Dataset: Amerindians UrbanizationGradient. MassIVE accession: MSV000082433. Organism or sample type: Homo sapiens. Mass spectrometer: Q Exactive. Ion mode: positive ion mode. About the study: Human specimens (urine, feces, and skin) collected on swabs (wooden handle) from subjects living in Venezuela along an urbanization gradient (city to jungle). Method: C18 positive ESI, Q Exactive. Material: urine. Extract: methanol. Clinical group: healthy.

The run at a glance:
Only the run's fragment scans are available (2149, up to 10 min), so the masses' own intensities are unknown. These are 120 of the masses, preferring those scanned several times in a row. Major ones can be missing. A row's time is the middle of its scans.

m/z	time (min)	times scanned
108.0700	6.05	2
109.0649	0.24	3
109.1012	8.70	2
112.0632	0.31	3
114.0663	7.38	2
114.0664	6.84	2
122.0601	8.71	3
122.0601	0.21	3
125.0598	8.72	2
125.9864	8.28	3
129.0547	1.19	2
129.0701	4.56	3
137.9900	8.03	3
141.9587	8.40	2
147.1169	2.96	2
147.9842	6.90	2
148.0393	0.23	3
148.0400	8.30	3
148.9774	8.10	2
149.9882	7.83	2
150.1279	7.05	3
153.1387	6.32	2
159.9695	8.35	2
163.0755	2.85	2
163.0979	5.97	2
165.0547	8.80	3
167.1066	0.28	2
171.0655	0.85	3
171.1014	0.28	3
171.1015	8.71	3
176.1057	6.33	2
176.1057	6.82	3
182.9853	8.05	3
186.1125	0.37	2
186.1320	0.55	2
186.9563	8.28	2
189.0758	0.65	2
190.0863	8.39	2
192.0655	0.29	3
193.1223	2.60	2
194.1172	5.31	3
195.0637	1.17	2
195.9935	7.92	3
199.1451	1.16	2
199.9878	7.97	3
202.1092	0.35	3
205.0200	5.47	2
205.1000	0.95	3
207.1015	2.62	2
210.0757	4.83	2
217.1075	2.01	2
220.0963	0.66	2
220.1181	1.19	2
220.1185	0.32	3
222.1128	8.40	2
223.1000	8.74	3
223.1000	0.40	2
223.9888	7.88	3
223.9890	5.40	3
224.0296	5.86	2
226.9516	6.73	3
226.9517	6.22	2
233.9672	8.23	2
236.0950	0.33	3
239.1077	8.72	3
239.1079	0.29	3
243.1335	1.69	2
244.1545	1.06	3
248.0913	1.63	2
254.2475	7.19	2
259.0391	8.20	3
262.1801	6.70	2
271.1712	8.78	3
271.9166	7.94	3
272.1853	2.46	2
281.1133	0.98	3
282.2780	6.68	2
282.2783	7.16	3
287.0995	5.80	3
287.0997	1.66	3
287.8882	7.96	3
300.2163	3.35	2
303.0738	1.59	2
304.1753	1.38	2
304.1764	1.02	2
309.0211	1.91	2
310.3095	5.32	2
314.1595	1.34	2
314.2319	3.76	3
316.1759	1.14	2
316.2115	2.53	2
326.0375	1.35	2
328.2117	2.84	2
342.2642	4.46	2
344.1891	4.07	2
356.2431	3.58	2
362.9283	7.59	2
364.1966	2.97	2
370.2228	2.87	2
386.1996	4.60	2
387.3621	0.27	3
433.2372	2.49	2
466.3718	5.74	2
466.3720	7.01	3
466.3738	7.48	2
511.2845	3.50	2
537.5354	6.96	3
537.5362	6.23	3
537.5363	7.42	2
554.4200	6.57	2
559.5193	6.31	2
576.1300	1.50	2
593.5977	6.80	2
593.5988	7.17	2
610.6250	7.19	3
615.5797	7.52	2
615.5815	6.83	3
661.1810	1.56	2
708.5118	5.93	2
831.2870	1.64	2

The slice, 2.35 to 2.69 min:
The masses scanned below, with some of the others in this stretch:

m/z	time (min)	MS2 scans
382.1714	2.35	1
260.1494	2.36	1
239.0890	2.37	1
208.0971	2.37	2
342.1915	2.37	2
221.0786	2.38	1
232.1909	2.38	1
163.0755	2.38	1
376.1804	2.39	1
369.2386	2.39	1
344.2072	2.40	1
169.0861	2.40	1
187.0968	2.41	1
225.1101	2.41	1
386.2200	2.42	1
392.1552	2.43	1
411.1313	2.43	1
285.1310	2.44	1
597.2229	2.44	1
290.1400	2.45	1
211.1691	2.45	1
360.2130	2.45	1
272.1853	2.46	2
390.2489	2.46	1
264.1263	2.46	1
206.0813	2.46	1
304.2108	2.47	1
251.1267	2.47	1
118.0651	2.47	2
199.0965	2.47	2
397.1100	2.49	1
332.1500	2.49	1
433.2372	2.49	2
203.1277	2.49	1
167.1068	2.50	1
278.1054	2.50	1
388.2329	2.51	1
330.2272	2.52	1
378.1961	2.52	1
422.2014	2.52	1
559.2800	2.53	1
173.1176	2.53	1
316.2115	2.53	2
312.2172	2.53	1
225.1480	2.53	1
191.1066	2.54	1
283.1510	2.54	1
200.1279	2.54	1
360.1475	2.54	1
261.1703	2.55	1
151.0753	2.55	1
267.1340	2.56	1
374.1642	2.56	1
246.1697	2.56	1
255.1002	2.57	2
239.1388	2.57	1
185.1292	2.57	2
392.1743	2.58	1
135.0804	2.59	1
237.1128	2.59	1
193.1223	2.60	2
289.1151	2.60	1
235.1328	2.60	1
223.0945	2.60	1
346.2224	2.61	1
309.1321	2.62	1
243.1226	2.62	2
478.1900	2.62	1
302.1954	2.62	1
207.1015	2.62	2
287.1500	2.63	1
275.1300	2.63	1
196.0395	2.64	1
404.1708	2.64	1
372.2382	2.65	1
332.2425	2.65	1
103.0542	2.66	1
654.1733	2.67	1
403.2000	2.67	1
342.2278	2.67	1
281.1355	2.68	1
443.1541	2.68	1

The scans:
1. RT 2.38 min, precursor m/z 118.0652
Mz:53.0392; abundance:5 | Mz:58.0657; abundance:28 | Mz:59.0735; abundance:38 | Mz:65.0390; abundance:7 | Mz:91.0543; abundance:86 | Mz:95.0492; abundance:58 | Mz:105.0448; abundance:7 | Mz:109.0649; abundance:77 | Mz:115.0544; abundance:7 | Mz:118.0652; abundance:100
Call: The ion is C8H8N+.

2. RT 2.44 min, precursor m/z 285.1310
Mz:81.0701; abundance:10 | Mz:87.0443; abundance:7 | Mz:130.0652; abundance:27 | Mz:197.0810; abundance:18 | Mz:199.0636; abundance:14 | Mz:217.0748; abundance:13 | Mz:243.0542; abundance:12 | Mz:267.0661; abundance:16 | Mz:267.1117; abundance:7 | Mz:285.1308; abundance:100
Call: Fragments with one fitting formula: 130.0652 C9H8N+, 87.0443 C4H7O2+, 81.0701 C6H9+. Often a marker: 130.0652 (indole methylene); isomers are possible. Formula: undetermined. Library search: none.

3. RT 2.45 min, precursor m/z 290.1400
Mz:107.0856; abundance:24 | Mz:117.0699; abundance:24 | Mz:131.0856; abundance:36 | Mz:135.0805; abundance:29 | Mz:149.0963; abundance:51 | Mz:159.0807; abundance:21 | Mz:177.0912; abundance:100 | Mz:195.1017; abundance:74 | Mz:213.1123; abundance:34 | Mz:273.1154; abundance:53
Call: Fragments with one fitting formula: 131.0856 C10H11+, 117.0699 C9H9+, 107.0856 C8H11+. Formula: undetermined. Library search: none.

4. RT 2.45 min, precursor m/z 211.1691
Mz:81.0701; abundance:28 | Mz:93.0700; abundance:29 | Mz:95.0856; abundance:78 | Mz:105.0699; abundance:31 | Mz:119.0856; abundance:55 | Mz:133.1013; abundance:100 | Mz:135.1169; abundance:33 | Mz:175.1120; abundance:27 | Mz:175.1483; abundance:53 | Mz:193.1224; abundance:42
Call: C13H23O2+; most likely C13H22O2 as [M+H]+. No structure assigned. Estimated probability 0.91.
Peaks:
175.1483 = C13H19+ loss of 2 H2O
135.1169 = C10H15+ loss of C3H8O2
133.1013 = C10H13+
105.0699 = C8H9+
95.0856 = C7H11+
93.0700 = C7H9+
81.0701 = C6H9+

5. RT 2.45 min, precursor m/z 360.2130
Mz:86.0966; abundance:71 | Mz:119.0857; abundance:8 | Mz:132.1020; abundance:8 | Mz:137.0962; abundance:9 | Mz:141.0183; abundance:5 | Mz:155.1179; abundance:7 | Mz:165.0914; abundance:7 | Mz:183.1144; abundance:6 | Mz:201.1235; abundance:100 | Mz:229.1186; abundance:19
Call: [M+H]+ of C16H29N3O6; a weak lead is Asp-Ile-Ile, CCC(C)C(NC(=O)C(NC(=O)C(N)CC(=O)O)C(C)CC)C(=O)O or something close to it. Estimated probability 0.51.
Peaks:
229.1186 = C10H17N2O4+
201.1235 = C9H17N2O3+
165.0914 = C10H13O2+
155.1179 = C8H15N2O+
141.0183 = C6H5O4+
137.0962 = C9H13O+
132.1020 = C6H14NO2+
119.0857 = C9H11+
86.0966 = C5H12N+

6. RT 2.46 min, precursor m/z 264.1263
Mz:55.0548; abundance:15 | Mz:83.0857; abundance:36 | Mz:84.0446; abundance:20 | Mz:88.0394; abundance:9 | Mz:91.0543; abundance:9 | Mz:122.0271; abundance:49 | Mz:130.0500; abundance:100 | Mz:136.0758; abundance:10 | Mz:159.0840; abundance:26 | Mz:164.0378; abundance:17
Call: C11H22NO4S+; most likely C11H21NO4S as [M+H]+. No structure assigned. Estimated probability 0.98. Class: Carboxylic acids and derivatives.
Peaks:
164.0378 = C5H10NO3S+
159.0840 = C8H15OS+
136.0758 = C8H10NO+
130.0500 = C5H8NO3+
122.0271 = C3H8NO2S+
91.0543 = C7H7+
88.0394 = C3H6NO2+
84.0446 = C4H6NO+
83.0857 = C6H11+
55.0548 = C4H7+

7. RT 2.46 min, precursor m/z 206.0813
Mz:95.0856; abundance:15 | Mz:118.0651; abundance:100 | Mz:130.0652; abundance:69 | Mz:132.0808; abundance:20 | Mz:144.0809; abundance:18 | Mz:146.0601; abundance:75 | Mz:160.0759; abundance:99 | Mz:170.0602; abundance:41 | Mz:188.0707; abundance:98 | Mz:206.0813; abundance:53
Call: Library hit: Indolelactic acid; C11H11NO3; [M+H]+; O=C(O)C(O)Cc1c[nH]c2ccccc12. Isomers are not excluded. Class: Organoheterocyclic compounds / Indoles and derivatives.
Peaks:
206.0813 = precursor
188.0707 = C11H10NO2+ loss of H2O
170.0602 = C11H8NO+ loss of 2 H2O
160.0759 = C10H10NO+ loss of CH2O2
146.0601 = C9H8NO+ loss of C2H4O2
144.0809 = C10H10N+ loss of CH2O3
132.0808 = C9H10N+ from *Cc1c[nH]c2ccccc12
130.0652 = C9H8N+ indolylmethyl (quinolinium)
118.0651 = C8H8N+ from *c1c[nH]c2ccccc12

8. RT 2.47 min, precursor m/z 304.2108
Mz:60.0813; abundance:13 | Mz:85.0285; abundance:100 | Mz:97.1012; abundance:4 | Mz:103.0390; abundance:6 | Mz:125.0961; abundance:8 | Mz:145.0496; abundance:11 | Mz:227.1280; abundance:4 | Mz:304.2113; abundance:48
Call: [M+H]+ of CAR 8:0;O, C15H29NO5 (rule-based lipid annotation).
Peaks:
304.2113 = precursor
227.1280 = C12H19O4+
145.0496 = C6H9O4+
125.0961 = C8H13O+
103.0390 = C4H7O3+
97.1012 = C7H13+
85.0285 = C4H5O2+
60.0813 = C3H10N+

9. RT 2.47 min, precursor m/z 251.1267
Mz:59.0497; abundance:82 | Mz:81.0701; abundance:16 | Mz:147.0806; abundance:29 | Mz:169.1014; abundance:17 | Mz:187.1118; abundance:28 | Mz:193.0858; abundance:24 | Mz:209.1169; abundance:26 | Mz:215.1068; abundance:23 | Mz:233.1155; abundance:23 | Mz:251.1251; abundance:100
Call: Losses from the precursor: H2O to 233.1155, 2 H2O to 215.1068, C2H2O to 209.1169, CH2O2 + H2O to 187.1118. Tentative formulas, best first: C14H19O4+, score 0.87. If right, neutral C14H18O4, [M+H]+. If C14H19O4+: fragment formulas: 215.1068 C14H15O2+, 209.1169 C12H17O3+, 193.0858 C11H13O3+, 187.1118 C13H15O+, 169.1014 C13H13+, 147.0806 C10H11O+, 81.0701 C6H9+, 59.0497 C3H7O+. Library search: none. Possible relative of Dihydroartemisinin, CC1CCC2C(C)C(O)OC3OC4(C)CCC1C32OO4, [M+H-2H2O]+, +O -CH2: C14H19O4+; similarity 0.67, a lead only.

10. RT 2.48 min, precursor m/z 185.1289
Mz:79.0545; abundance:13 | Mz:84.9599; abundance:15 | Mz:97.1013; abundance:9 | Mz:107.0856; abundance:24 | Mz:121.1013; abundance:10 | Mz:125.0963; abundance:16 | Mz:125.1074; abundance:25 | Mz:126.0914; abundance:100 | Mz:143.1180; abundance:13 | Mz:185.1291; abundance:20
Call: [M+H]+ of C9H16N2O2; a weak lead is N-[3-(2-oxopyrrolidin-1-yl)propyl]acetamide, CC(=O)NCCCN1CCCC1=O or something close to it. Estimated probability 0.51.
Possible structures for C9H16N2O2 [M+H]+ (probability):
N-[3-(2-oxopyrrolidin-1-yl)propyl]acetamide, CC(=O)NCCCN1CCCC1=O 0.26
none of these 0.74
Peaks:
185.1291 = precursor
143.1180 = C7H15N2O+ loss of C2H2O
126.0914 = C7H12NO+ loss of C2H5NO
125.1074 = C7H13N2+ loss of C2H4O2
125.0963 = C8H13O+ loss of CH4N2O
107.0856 = C8H11+ loss of CH6N2O2
97.1013 = C7H13+ loss of C2H4N2O2
79.0545 = C6H7+

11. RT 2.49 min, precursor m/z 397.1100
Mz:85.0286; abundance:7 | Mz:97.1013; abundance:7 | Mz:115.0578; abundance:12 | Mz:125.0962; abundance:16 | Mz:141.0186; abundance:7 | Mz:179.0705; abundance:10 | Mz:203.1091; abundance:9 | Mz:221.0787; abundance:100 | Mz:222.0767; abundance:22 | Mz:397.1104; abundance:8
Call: C16H22NaO10+; most likely C16H22O10 as [M+Na]+. No structure assigned. This scan alone may not settle the call. Estimated probability 0.80.
Peaks:
397.1104 = precursor
221.0787 = C10H14NaO4+
179.0705 = C10H11O3+
141.0186 = C6H5O4+
125.0962 = C8H13O+
97.1013 = C7H13+
85.0286 = C4H5O2+

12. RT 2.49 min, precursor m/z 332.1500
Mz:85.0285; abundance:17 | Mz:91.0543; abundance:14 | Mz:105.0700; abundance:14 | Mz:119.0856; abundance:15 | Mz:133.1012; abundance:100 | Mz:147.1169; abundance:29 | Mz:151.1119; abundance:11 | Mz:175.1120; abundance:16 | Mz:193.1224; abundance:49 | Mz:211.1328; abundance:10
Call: Tentative formulas, best first: C18H22NO5+, score 0.86; C13H27NNaO5S+, score 0.14. If C18H22NO5+: assigned ions: 211.1328 C12H19O3+, 193.1224 C12H17O2+, 175.1120 C12H15O+, 151.1119 C10H15O+, 147.1169 C11H15+, 133.1012 C10H13+, 119.0856 C9H11+, 105.0700 C8H9+, 91.0543 C7H7+, 85.0285 C4H5O2+. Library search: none.

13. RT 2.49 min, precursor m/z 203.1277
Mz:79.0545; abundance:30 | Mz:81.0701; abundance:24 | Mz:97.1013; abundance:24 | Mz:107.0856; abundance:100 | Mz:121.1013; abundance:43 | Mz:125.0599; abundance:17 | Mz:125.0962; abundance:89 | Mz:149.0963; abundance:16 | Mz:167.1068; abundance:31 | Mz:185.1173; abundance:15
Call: C10H19O4+; most likely C10H18O4 as [M+H]+. No structure assigned. Estimated probability 0.95.
Peaks:
185.1173 = C10H17O3+ loss of H2O
167.1068 = C10H15O2+ loss of 2 H2O
149.0963 = C10H13O+ loss of 3 H2O
125.0962 = C8H13O+ loss of C2H6O3
125.0599 = C7H9O2+
121.1013 = C9H13+
107.0856 = C8H11+
97.1013 = C7H13+
81.0701 = C6H9+
79.0545 = C6H7+

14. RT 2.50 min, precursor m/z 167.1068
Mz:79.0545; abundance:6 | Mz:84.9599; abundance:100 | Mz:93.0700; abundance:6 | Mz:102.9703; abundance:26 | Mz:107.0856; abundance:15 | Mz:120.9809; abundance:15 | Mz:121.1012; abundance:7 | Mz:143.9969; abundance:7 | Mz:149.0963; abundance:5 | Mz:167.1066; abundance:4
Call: C10H15O2+; most likely C10H14O2 as [M+H]+. No structure assigned. Much of the strong signal is not assigned to this ion.

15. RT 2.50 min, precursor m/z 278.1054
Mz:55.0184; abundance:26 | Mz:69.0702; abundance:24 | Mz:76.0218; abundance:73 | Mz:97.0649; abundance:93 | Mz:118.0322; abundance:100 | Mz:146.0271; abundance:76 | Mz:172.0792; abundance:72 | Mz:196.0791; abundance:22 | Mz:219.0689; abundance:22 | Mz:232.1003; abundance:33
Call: C11H20NO5S+; most likely C11H19NO5S as [M+H]+. No structure assigned. Estimated probability 1.00. Class: Carboxylic acids and derivatives.
Possible structures for C11H19NO5S [M+H]+ (probability):
6-(2-acetamido-2-carboxyethyl)sulfanylhexanoic acid, CC(=O)NC(CSCCCCCC(=O)O)C(=O)O 0.12
CCCC(CC(=O)O)SCC(NC(C)=O)C(=O)O (in silico) 0.12
none of these 0.76
Peaks:
232.1003 = C10H18NO3S+ loss of CH2O2
219.0689 = C9H15O4S+ loss of C2H5NO
196.0791 = C10H14NOS+
172.0792 = C8H14NOS+
146.0271 = C5H8NO2S+
118.0322 = C4H8NOS+
97.0649 = C6H9O+
76.0218 = C2H6NS+
69.0702 = C5H9+
55.0184 = C3H3O+

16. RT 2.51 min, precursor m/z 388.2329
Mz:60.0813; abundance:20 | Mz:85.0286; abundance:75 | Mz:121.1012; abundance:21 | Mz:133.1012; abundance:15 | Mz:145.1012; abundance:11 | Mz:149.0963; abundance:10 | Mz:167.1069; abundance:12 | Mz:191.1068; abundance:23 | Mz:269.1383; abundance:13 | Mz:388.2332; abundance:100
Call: C19H34NO7+; most likely C19H33NO7 as [M+H]+. No structure assigned. Estimated probability 0.96. Class: Fatty Acyls.
Peaks:
388.2332 = precursor
269.1383 = C14H21O5+
191.1068 = C12H15O2+
167.1069 = C10H15O2+
149.0963 = C10H13O+
145.1012 = C11H13+
133.1012 = C10H13+
121.1012 = C9H13+
85.0286 = C4H5O2+
60.0813 = C3H10N+

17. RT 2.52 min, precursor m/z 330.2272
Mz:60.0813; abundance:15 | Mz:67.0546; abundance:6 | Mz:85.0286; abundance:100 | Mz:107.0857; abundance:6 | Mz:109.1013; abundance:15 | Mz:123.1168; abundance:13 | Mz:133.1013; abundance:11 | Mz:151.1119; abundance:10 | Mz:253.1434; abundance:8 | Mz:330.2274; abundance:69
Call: [M+H]+ of CAR 10:1;O, C17H31NO5 (rule-based lipid annotation).
Peaks:
330.2274 = precursor
253.1434 = C14H21O4+
151.1119 = C10H15O+
133.1013 = C10H13+
123.1168 = C9H15+
109.1013 = C8H13+
107.0857 = C8H11+
85.0286 = C4H5O2+
67.0546 = C5H7+
60.0813 = C3H10N+

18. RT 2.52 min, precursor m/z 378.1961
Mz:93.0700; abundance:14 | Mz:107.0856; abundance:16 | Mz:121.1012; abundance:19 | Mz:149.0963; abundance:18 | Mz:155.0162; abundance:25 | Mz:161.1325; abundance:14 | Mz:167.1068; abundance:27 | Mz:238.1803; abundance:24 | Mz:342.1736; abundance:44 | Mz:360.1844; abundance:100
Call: Best ion formula, uncertain: C17H32NO6S+. This scan alone may not settle the call. Estimated probability 0.68.
Peaks:
360.1844 = C17H30NO5S+ loss of H2O
342.1736 = C17H28NO4S+ loss of 2 H2O
238.1803 = C14H24NO2+
167.1068 = C10H15O2+
161.1325 = C12H17+
155.0162 = C7H7O2S+
149.0963 = C10H13O+
121.1012 = C9H13+
107.0856 = C8H11+
93.0700 = C7H9+

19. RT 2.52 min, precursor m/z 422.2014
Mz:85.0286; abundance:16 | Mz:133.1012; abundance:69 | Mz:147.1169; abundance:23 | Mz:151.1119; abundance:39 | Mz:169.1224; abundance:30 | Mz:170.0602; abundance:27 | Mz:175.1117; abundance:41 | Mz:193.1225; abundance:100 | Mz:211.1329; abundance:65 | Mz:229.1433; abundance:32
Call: Best ion formula, uncertain: C18H32NO10+. Estimated probability 0.59.
Peaks:
229.1433 = C12H21O4+
211.1329 = C12H19O3+
193.1225 = C12H17O2+
175.1117 = C12H15O+
170.0602 = C11H8NO+
169.1224 = C10H17O2+
151.1119 = C10H15O+
147.1169 = C11H15+
133.1012 = C10H13+
85.0286 = C4H5O2+

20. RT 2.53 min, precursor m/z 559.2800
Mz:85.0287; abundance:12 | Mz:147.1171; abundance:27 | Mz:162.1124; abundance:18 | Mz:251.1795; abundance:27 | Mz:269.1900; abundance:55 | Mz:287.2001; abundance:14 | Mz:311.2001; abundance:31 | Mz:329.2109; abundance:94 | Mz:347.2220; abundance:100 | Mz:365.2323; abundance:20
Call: Fragments with one fitting formula: 147.1171 C11H15+, 85.0287 C4H5O2+. Formula: undetermined. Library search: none.

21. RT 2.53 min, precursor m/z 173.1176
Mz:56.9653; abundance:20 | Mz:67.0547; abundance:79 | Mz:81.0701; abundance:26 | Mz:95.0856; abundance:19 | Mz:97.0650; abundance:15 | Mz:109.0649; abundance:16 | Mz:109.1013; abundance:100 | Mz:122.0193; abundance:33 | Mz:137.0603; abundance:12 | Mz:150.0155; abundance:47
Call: C9H17O3+; most likely C9H16O3 as [M+H]+. No structure assigned. Estimated probability 0.93.
Peaks:
109.1013 = C8H13+ loss of CH2O2 + H2O
109.0649 = C7H9O+
97.0650 = C6H9O+ loss of C3H8O2
95.0856 = C7H11+ loss of C2H6O3
81.0701 = C6H9+ loss of C3H8O3
67.0547 = C5H7+

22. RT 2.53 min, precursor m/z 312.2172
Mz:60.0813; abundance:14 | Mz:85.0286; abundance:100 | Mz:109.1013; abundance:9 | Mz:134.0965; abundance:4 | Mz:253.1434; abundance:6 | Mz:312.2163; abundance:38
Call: [M+H]+ of CAR 10:2, C17H29NO4 (rule-based lipid annotation). The chain is known only by its carbons and double bonds.
Peaks:
312.2163 = precursor
253.1434 = C14H21O4+ loss of C3H9N
134.0965 = C9H12N+
109.1013 = C8H13+
85.0286 = C4H5O2+
60.0813 = C3H10N+

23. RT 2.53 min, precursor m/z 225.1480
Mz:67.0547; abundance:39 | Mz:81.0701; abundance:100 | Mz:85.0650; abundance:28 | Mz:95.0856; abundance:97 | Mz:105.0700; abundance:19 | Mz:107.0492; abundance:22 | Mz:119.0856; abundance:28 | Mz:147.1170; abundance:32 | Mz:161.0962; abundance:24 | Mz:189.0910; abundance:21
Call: The ion is C13H21O3+. Estimated probability 1.00.
Peaks:
161.0962 = C11H13O+
147.1170 = C11H15+ loss of C2H6O3
119.0856 = C9H11+
107.0492 = C7H7O+
105.0700 = C8H9+
95.0856 = C7H11+
85.0650 = C5H9O+
81.0701 = C6H9+
67.0547 = C5H7+

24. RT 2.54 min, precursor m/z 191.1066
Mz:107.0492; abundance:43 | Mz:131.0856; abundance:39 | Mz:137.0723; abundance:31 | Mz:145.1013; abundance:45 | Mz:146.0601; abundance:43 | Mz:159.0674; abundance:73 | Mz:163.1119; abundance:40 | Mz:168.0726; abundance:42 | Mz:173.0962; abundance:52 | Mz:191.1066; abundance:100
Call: The ion is C12H15O2+. Estimated probability 0.98.
Peaks:
191.1066 = precursor
173.0962 = C12H13O+ loss of H2O
163.1119 = C11H15O+ loss of CO
145.1013 = C11H13+ loss of CH2O2
131.0856 = C10H11+ loss of C2H4O2
107.0492 = C7H7O+ loss of C5H8O

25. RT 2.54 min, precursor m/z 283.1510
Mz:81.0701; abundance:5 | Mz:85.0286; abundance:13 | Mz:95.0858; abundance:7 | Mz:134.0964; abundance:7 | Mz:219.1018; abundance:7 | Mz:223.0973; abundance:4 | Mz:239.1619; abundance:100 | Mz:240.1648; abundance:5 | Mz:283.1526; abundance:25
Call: Best ion formula, uncertain: C13H24NaO5+. Estimated probability 0.59.
Peaks:
283.1526 = precursor
239.1619 = C12H24NaO3+ loss of CO2
95.0858 = C7H11+
85.0286 = C4H5O2+
81.0701 = C6H9+

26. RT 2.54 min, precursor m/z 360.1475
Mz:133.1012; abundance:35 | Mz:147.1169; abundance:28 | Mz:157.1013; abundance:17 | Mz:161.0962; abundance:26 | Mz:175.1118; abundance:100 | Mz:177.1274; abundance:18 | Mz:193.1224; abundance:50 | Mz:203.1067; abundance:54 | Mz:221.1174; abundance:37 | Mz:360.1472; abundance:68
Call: C16H26NO6S+; most likely C16H25NO6S as [M+H]+. No structure assigned. Estimated probability 0.85.
Peaks:
360.1472 = precursor
221.1174 = C13H17O3+
203.1067 = C13H15O2+
193.1224 = C12H17O2+
177.1274 = C12H17O+
175.1118 = C12H15O+
161.0962 = C11H13O+
157.1013 = C12H13+
147.1169 = C11H15+
133.1012 = C10H13+

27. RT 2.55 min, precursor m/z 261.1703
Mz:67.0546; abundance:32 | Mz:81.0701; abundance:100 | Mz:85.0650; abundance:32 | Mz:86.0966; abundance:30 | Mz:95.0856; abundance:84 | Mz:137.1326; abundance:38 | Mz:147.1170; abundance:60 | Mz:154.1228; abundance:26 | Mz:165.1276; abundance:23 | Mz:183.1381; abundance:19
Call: Fragments with one fitting formula: 137.1326 C10H17+, 95.0856 C7H11+, 86.0966 C5H12N+, 81.0701 C6H9+, 67.0546 C5H7+. Often a marker: 86.0966 (leucine or isoleucine immonium); isomers are possible. Formula: undetermined. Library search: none.

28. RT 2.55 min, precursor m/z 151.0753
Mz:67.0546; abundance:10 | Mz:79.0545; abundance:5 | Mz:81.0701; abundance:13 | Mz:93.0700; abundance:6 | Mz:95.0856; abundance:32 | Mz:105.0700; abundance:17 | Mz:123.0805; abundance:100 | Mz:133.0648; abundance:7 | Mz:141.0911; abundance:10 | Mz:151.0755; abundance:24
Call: The ion is C9H11O2+. Estimated probability 1.00.
Possible structures for C9H12O3 [M+H-H2O]+ (probability):
4-(cyclopenten-1-yl)-4-oxobutanoic acid, O=C(O)CCC(=O)C1=CCCC1 0.12
3-(4-oxocyclohex-2-en-1-yl)propanoic acid, O=C(O)CCC1C=CC(=O)CC1 0.08
none of these 0.80
Peaks:
151.0755 = precursor
133.0648 = C9H9O+ loss of H2O
123.0805 = C8H11O+ loss of CO
105.0700 = C8H9+ loss of CH2O2
95.0856 = C7H11+ loss of C2O2
93.0700 = C7H9+ loss of C2H2O2
81.0701 = C6H9+ loss of C3H2O2
79.0545 = C6H7+ loss of C3H4O2
67.0546 = C5H7+ loss of C4H4O2

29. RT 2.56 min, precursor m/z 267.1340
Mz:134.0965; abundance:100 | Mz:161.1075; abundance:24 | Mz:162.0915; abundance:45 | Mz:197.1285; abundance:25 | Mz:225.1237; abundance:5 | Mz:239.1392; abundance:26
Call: C13H19N2O4+; most likely C13H18N2O4 as [M+H]+. No structure assigned. Estimated probability 0.91. Class: Carboxylic acids and derivatives.
Possible structures for C13H18N2O4 [M+H]+ (probability):
CC(=O)NC(CCCCn1cccc1C=O)C(=O)O (in silico) 0.19
none of these 0.81
Peaks:
239.1392 = C12H19N2O3+ loss of CO
225.1237 = C11H17N2O3+ loss of C2H2O
197.1285 = C10H17N2O2+ loss of C3H2O2
162.0915 = C10H12NO+
161.1075 = C10H13N2+
134.0965 = C9H12N+

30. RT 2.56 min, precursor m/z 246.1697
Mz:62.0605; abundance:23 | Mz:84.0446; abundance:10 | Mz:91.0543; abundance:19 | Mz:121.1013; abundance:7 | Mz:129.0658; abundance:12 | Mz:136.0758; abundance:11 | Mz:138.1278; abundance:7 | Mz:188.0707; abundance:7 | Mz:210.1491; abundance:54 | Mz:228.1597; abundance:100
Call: The ion is C12H24NO4+. Estimated probability 1.00.
Peaks:
228.1597 = C12H22NO3+ loss of H2O
210.1491 = C12H20NO2+ loss of 2 H2O
138.1278 = C9H16N+
121.1013 = C9H13+
91.0543 = C7H7+
84.0446 = C4H6NO+
62.0605 = C2H8NO+

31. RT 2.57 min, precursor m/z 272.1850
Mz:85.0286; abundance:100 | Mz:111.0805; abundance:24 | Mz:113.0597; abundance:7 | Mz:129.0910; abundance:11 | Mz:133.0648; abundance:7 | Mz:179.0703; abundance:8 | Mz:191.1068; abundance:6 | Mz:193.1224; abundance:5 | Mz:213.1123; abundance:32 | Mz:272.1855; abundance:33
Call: Lipid: CAR 7:1 (C14H25NO4, [M+H]+).
Peaks:
272.1855 = precursor
213.1123 = C11H17O4+ loss of C3H9N
193.1224 = C12H17O2+
191.1068 = C12H15O2+
133.0648 = C9H9O+
129.0910 = C7H13O2+
113.0597 = C6H9O2+
111.0805 = C7H11O+
85.0286 = C4H5O2+

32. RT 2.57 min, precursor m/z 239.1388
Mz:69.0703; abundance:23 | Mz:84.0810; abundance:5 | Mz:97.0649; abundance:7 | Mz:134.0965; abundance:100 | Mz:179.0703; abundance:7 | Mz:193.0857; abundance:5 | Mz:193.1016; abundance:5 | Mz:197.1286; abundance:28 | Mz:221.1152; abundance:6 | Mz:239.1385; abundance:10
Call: C12H19N2O3+; most likely C12H18N2O3 as [M+H]+. No structure assigned. Estimated probability 0.92. Class: Carboxylic acids and derivatives. This scan alone may not settle the call.
Possible structures for C12H18N2O3 [M+H]+ (probability):
CC(=O)NC(CCCCn1cccc1)C(=O)O (in silico) 0.18
none of these 0.82
Peaks:
239.1385 = precursor
197.1286 = C10H17N2O2+ loss of C2H2O
193.0857 = C11H13O3+ loss of CH6N2
179.0703 = C10H11O3+ loss of C2H8N2
134.0965 = C9H12N+
97.0649 = C6H9O+
84.0810 = C5H10N+
69.0703 = C5H9+

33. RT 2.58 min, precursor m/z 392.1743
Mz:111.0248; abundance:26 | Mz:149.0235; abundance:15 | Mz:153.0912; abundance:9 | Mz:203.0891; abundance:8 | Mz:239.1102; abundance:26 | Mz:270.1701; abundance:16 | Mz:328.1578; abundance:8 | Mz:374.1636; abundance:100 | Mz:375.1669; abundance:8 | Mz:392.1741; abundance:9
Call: Best ion formula, uncertain: C17H30NO7S+. This ion alone may not settle the call. Estimated probability 0.85.
Peaks:
392.1741 = precursor
374.1636 = C17H28NO6S+ loss of H2O
328.1578 = C16H26NO4S+ loss of CH2O2 + H2O
270.1701 = C14H24NO4+
239.1102 = C13H19O2S+
203.0891 = C13H15S+
153.0912 = C9H13O2+
149.0235 = C8H5O3+

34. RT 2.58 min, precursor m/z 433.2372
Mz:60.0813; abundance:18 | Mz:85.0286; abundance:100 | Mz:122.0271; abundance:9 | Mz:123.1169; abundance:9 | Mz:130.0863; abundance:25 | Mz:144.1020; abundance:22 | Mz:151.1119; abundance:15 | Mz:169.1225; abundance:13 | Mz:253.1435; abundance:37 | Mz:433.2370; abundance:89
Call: C20H37N2O6S+; most likely C20H36N2O6S as [M+H]+. No structure assigned. Estimated probability 0.93.
Possible structures for C20H36N2O6S [M+H]+ (probability):
CCCCCC=CC(CC(=O)OC(CC(=O)[O-])C[N+](C)(C)C)SCC(N)C(=O)O (in silico) 0.14
CCCCCC=CC(CC(=O)OC(CCC(=O)[O-])[N+](C)(C)C)SCC(N)C(=O)O (in silico) 0.03
none of these 0.83
Peaks:
433.2370 = precursor
253.1435 = C14H21O4+
169.1225 = C10H17O2+
151.1119 = C10H15O+
144.1020 = C7H14NO2+
130.0863 = C6H12NO2+
123.1169 = C9H15+
122.0271 = C3H8NO2S+
85.0286 = C4H5O2+
60.0813 = C3H10N+

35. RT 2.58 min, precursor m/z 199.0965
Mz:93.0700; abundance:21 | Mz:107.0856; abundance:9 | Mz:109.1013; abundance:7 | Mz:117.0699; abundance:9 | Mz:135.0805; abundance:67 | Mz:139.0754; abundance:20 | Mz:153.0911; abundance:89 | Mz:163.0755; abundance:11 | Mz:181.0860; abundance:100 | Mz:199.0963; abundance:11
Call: C10H15O4+; most likely C10H14O4 as [M+H]+. No structure assigned. Estimated probability 0.98.
Peaks:
199.0963 = precursor
181.0860 = C10H13O3+ loss of H2O
163.0755 = C10H11O2+ loss of 2 H2O
153.0911 = C9H13O2+ loss of CH2O2
139.0754 = C8H11O2+ loss of C2H4O2
135.0805 = C9H11O+ loss of CH2O2 + H2O
117.0699 = C9H9+
109.1013 = C8H13+ loss of C2H2O4
107.0856 = C8H11+ loss of C2H4O4
93.0700 = C7H9+

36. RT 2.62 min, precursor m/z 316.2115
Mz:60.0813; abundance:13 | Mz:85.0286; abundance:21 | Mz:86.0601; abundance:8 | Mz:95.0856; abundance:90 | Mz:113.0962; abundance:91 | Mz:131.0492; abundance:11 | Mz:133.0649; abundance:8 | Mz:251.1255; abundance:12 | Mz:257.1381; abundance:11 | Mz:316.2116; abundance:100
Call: C16H30NO5+; most likely C16H29NO5 as [M+H]+. No structure assigned. Estimated probability 0.87.
Peaks:
316.2116 = precursor
257.1381 = C13H21O5+ loss of C3H9N
133.0649 = C9H9O+
131.0492 = C9H7O+
113.0962 = C7H13O+
95.0856 = C7H11+
86.0601 = C4H8NO+
85.0286 = C4H5O2+
60.0813 = C3H10N+

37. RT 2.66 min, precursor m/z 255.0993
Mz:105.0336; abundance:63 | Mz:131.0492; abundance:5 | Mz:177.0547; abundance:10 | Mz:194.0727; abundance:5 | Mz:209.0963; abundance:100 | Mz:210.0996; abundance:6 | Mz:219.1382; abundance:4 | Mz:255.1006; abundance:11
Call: Best ion formula, uncertain: C14H16NaO3+. This ion alone may not settle the call.

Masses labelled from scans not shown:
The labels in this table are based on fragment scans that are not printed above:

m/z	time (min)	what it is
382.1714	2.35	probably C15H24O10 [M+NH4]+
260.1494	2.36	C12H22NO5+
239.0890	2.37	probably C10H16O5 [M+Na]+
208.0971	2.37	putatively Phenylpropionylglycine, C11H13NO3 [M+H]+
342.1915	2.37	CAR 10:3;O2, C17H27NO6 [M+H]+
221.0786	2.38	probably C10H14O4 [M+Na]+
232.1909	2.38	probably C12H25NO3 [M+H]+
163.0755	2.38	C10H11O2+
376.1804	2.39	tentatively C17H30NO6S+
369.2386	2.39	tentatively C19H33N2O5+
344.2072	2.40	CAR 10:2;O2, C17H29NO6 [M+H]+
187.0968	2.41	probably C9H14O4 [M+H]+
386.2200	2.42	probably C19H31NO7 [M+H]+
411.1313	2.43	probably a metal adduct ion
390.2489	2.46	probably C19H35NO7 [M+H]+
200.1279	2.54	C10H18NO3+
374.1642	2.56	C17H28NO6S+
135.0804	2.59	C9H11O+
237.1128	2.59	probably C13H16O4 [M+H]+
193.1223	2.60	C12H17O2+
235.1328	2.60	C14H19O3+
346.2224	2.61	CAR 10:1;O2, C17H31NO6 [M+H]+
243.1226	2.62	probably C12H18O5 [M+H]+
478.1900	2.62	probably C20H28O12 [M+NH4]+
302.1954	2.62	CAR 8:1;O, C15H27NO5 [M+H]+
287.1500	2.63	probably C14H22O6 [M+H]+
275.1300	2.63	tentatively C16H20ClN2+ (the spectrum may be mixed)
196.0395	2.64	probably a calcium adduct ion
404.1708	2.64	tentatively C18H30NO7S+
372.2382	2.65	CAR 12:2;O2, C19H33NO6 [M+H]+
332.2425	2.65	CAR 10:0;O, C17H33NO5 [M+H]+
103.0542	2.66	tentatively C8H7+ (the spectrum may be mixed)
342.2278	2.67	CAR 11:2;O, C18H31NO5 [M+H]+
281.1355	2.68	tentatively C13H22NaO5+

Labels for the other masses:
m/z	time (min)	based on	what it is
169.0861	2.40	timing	probably [M+H-H2O]+ of the molecule that gives 187.0968 (C9H14O4)
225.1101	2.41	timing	probably [M+Na]+ of the molecule that gives 203.1277 (C10H18O4)
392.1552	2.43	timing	probably [M+NH4]+ of the molecule that gives 397.1100 (C16H22O10)
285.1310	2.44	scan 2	not assigned
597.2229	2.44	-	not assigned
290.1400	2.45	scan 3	not assigned
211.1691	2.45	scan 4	probably C13H22O2 [M+H]+
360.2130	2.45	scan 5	tentatively Asp-Ile-Ile or an isomer, C16H29N3O6 [M+H]+
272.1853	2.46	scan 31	CAR 7:1, C14H25NO4 [M+H]+
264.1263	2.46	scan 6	probably C11H21NO4S [M+H]+
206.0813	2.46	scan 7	putatively Indolelactic acid, C11H11NO3 [M+H]+
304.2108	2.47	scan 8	CAR 8:0;O, C15H29NO5 [M+H]+
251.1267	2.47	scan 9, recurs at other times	not assigned (perhaps background, or a peak's tail)
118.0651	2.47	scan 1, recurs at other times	probably C8H8N+ (perhaps background, or a peak's tail)
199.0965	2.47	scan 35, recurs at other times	probably C10H14O4 [M+H]+ (perhaps background, or a peak's tail)
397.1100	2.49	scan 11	probably C16H22O10 [M+Na]+
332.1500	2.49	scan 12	not assigned
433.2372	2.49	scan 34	probably C20H36N2O6S [M+H]+
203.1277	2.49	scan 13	probably C10H18O4 [M+H]+
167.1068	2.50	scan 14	probably C10H14O2 [M+H]+ (the spectrum may be mixed)
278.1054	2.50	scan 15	probably C11H19NO5S [M+H]+
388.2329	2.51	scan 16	probably C19H33NO7 [M+H]+
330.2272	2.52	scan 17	CAR 10:1;O, C17H31NO5 [M+H]+
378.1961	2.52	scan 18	tentatively C17H32NO6S+
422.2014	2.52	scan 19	tentatively C18H32NO10+
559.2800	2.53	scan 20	not assigned
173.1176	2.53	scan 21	probably C9H16O3 [M+H]+
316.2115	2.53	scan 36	probably C16H29NO5 [M+H]+
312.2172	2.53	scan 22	CAR 10:2, C17H29NO4 [M+H]+
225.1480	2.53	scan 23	C13H21O3+
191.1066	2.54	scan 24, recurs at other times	C12H15O2+ (perhaps background, or a peak's tail)
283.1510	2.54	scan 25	tentatively C13H24NaO5+
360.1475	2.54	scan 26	probably C16H25NO6S [M+H]+
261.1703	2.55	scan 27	not assigned
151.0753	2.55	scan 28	C9H11O2+
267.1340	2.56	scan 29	probably C13H18N2O4 [M+H]+
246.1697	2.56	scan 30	C12H24NO4+
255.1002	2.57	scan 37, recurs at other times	tentatively C14H16NaO3+ (perhaps background, or a peak's tail)
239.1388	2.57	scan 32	probably C12H18N2O3 [M+H]+
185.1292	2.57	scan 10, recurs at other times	tentatively N-[3-(2-oxopyrrolidin-1-yl)propyl]acetamide or an isomer, C9H16N2O2 [M+H]+ (perhaps background, or a peak's tail)
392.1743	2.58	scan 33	tentatively C17H30NO7S+
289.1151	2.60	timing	probably [M+Na]+ of the molecule that gives 267.1340 (C13H18N2O4)
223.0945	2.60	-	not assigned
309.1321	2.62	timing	probably [M+Na]+ of the molecule that gives 287.1500 (C14H22O6)
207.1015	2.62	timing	probably [M+H-2H2O]+ of the molecule that gives 243.1226 (C12H18O5)
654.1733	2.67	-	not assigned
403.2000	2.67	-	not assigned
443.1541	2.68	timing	probably [M+H-H2O]+ of the molecule that gives 478.1900 (C20H28O12)

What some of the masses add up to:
- At 2.41 min, 2 masses probably come from one molecule, C9H14O4: 187.0968 [M+H]+ and 169.0861 [M+H-H2O]+.
- At 2.49 min, 2 masses probably come from one molecule, C16H22O10: 397.1100 [M+Na]+ and 392.1552 [M+NH4]+.
- At 2.49 min, 2 masses probably come from one molecule, C10H18O4: 203.1277 [M+H]+ and 225.1101 [M+Na]+.
- At 2.56 min, 2 masses probably come from one molecule, C13H18N2O4: 267.1340 [M+H]+ and 289.1151 [M+Na]+.
- At 2.62 min, 2 masses probably come from one molecule, C12H18O5: 243.1226 [M+H]+ and 207.1015 [M+H-2H2O]+.
- At 2.62 min, 2 masses probably come from one molecule, C20H28O12: 478.1900 [M+NH4]+ and 443.1541 [M+H-H2O]+.
- At 2.63 min, 2 masses probably come from one molecule, C14H22O6: 287.1500 [M+H]+ and 309.1321 [M+Na]+.